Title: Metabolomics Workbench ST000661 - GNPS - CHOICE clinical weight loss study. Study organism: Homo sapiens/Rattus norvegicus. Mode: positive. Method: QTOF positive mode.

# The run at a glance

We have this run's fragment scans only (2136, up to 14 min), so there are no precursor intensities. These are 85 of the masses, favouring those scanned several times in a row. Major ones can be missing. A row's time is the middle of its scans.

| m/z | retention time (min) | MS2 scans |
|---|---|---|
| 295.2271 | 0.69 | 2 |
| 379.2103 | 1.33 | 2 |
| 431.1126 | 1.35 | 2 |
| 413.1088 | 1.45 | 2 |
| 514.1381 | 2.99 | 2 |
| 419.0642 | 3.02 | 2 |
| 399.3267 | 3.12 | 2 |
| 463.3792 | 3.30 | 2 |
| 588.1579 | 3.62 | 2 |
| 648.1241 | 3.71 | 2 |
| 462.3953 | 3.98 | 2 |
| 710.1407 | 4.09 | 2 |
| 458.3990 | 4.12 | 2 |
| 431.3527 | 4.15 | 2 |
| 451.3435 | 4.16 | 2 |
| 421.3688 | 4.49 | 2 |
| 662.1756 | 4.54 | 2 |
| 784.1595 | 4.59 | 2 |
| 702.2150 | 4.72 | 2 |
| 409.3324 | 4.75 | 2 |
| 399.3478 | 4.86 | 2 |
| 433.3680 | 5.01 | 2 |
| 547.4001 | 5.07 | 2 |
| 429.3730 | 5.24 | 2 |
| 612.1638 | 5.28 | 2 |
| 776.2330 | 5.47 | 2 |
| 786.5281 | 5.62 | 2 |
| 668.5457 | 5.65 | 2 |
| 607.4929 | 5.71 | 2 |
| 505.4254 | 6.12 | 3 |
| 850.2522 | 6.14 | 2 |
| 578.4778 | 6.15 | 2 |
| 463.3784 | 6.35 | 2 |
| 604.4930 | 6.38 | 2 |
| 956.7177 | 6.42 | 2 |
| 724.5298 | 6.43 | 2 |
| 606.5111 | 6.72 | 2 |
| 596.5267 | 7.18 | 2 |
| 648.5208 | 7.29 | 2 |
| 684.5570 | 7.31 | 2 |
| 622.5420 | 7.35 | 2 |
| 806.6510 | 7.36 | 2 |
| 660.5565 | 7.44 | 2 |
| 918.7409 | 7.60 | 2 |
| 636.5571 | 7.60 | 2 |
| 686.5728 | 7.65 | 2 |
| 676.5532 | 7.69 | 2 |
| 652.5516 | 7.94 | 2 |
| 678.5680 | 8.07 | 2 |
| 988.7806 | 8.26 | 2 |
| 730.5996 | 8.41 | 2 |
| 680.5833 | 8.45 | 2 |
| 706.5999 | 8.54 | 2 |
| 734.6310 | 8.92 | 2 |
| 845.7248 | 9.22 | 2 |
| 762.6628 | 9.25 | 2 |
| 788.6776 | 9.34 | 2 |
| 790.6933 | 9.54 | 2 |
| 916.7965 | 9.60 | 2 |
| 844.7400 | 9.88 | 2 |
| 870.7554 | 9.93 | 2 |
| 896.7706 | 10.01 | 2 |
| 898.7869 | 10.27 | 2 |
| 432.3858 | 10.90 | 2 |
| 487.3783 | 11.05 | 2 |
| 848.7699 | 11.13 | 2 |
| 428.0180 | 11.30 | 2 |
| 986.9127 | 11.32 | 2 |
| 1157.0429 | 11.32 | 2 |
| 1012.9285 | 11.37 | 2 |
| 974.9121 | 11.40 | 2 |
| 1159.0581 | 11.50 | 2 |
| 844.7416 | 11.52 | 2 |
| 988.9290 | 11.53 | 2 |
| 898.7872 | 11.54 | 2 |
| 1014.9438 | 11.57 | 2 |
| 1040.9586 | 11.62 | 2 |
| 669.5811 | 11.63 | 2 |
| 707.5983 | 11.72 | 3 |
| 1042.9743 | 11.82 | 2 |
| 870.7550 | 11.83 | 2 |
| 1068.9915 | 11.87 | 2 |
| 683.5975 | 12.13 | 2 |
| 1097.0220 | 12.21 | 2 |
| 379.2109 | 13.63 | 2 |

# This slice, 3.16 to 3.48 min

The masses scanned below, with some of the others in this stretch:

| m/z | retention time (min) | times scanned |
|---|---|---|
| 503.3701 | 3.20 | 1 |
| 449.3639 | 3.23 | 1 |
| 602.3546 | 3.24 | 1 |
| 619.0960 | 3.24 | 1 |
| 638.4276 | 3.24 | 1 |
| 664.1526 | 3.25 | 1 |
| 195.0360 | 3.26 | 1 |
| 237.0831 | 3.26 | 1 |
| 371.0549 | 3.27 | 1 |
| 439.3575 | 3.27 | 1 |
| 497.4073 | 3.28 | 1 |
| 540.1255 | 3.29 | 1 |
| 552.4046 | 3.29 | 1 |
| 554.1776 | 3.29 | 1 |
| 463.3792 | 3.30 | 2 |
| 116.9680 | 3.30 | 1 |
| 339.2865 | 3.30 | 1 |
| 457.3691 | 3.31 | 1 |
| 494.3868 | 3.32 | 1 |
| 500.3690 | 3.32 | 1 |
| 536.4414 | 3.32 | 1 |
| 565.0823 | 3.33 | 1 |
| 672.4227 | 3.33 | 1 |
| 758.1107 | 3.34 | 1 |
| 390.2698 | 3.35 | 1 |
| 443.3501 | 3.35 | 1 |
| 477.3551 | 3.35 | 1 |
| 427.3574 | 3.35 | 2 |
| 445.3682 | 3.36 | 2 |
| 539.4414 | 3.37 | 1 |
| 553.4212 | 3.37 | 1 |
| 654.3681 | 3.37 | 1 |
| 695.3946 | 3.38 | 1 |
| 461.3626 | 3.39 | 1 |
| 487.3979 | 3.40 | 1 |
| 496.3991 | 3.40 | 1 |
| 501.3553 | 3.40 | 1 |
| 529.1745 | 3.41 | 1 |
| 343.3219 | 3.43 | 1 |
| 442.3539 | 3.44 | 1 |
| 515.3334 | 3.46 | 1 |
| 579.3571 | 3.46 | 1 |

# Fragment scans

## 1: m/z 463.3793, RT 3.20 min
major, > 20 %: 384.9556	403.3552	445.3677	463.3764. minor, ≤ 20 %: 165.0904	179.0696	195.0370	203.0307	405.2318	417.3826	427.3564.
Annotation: Best ion formula, uncertain: C29H51O4+. Estimated probability 0.57.

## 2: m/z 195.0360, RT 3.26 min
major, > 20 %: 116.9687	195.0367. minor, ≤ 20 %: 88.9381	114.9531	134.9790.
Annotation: Reads as inorganic or metal-containing ion. Estimated probability 0.80.

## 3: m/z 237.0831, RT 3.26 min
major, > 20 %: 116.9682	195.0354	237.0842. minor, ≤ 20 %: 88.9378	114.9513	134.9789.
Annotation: Reads as inorganic or metal-containing ion. Estimated probability 0.93.

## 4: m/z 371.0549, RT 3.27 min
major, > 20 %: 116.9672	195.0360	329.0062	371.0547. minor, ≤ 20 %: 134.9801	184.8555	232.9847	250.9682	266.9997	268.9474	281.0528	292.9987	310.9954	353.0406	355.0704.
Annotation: Reads as metal adduct ion. Estimated probability 0.78.

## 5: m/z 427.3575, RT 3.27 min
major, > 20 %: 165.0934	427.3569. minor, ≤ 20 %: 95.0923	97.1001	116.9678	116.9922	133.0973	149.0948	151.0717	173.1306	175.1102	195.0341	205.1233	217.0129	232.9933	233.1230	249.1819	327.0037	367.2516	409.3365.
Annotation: Best ion formula, uncertain: C29H47O2+. This scan alone may not settle the call.

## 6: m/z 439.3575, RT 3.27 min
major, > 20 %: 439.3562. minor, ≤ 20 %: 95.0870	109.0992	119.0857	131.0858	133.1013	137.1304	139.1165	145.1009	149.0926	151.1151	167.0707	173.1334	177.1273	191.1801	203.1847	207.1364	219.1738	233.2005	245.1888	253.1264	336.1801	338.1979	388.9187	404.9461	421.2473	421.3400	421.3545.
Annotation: Best ion formula, uncertain: C30H47O2+.

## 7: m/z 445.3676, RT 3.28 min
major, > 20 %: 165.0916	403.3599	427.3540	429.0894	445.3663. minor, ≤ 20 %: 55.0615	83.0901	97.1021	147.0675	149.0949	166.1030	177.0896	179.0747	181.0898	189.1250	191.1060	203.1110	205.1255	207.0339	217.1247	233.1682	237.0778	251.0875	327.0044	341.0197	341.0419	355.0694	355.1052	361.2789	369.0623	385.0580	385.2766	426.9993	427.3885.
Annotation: Fragment formulas: 403.3599 C27H47O2+, 191.1060 C12H15O2+, 165.0916 C10H13O2+, 97.1021 C7H13+. Best ion formula, uncertain: C29H49O3+.

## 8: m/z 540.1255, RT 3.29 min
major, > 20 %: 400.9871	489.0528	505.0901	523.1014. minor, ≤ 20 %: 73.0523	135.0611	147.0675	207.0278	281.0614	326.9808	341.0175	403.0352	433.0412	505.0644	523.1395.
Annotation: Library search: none. No formula scored well. Mass differences fit NH3 to 523.1014, H2O + NH3 to 505.0901.

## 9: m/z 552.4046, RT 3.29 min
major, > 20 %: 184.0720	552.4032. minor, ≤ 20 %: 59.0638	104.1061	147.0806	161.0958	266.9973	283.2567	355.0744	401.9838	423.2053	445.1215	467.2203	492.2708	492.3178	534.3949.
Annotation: Fragment formulas: 534.3949 C28H57NO6P+, 161.0958 C11H13O+, 147.0806 C10H11O+. LPC 20:0, C28H58NO7P, [M+H]+; lysophosphatidylcholine by its class-specific fragments.

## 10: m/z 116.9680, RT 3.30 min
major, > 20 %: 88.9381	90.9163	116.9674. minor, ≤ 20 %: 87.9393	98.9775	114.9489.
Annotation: Reads as inorganic or metal-containing ion. Estimated probability 0.80.

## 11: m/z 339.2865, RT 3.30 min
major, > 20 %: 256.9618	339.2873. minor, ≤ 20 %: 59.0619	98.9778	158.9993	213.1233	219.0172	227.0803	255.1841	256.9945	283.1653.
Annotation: Composition C19H40NaO3+; not identified further. This ion alone may not settle the call.

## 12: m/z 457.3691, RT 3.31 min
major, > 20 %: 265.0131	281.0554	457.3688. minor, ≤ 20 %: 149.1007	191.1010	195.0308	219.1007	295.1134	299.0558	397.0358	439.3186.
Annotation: Best ion formula, uncertain: C30H49O3+. This ion alone may not settle the call.

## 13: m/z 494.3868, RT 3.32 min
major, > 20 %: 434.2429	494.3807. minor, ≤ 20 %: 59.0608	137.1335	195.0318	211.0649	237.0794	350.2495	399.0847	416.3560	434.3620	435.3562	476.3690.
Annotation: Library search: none. No formula scored well. Low-mass fragments fit 137.1335 C10H17+, 59.0608 C2H7N2+.

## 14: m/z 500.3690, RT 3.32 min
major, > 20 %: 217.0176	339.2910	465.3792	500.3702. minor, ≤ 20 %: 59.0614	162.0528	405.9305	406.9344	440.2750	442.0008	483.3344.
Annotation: Composition C29H51NNaO4+; not identified further. This ion alone may not settle the call.

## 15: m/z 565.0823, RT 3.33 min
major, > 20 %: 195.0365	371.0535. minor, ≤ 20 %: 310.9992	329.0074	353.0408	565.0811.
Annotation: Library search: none. Tentative formulas, best first: C27H22N2O8PS+ 0.09.

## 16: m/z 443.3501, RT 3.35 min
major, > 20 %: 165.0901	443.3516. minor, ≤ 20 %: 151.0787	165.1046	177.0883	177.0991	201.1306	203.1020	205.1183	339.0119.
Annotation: Best ion formula, uncertain: C29H47O3+. This scan alone may not settle the call.

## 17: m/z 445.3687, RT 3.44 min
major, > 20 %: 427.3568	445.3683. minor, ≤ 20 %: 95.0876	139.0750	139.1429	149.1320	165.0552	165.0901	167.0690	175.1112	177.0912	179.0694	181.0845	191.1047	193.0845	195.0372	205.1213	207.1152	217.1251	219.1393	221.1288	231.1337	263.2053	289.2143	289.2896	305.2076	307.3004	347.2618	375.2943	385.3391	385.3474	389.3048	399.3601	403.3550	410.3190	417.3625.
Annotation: Composition C29H49O3+; not identified further. Estimated probability 0.98. Class: Prenol lipids. This scan alone may not settle the call.
Structure candidates for C29H48O3 [M+H]+, most likely first:
- Cc1c(C)c2c(c(C)c1O)CC(=O)C(C)(CCCC(C)CCCC(C)CCCC(C)C)O2 8%
- Cc1c(C)c2c(c(C)c1O)CCC(C)(CCCC(C)CCCC(C)CCCC1(C)CO1)O2 (in silico) 6%
- Cc1c(C)c2c(c(C)c1O)CCC(C)(CCCC(C)CCCC(C)CCC1OC1(C)C)O2 (in silico) 3%
- not listed 83%

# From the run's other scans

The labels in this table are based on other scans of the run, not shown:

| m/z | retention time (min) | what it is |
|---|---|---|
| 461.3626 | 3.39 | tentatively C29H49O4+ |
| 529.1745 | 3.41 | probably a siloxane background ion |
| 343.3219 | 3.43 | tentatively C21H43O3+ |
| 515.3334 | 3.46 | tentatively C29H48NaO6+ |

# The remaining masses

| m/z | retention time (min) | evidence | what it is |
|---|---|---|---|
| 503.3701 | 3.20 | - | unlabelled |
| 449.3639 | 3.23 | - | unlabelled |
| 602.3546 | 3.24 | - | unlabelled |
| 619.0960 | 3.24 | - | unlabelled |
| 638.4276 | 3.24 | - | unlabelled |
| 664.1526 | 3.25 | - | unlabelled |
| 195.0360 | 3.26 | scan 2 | probably an inorganic or metal-containing ion |
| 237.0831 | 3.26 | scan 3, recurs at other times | probably an inorganic or metal-containing ion (perhaps background, or a peak's tail) |
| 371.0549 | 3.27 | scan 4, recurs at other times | probably a metal adduct ion (perhaps background, or a peak's tail) |
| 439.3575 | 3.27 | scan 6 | tentatively C30H47O2+ |
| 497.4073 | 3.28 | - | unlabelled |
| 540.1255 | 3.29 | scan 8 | unlabelled |
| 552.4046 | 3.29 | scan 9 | LPC 20:0, C28H58NO7P [M+H]+ |
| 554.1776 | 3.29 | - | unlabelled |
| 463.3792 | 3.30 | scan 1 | tentatively C29H51O4+ |
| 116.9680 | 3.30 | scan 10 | probably an inorganic or metal-containing ion |
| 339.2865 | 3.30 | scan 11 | probably C19H40NaO3+ |
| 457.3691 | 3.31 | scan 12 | tentatively C30H49O3+ |
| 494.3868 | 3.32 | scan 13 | unlabelled |
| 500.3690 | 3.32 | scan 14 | probably C29H51NNaO4+ |
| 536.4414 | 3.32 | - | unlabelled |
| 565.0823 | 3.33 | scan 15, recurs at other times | unlabelled (perhaps background, or a peak's tail) |
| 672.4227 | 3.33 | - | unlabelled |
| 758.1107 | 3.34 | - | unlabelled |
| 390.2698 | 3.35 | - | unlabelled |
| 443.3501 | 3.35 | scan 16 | tentatively C29H47O3+ |
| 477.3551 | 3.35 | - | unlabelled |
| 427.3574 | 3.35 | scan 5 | tentatively C29H47O2+ |
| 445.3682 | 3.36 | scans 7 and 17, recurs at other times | tentatively C29H49O3+ (perhaps background, or a peak's tail) |
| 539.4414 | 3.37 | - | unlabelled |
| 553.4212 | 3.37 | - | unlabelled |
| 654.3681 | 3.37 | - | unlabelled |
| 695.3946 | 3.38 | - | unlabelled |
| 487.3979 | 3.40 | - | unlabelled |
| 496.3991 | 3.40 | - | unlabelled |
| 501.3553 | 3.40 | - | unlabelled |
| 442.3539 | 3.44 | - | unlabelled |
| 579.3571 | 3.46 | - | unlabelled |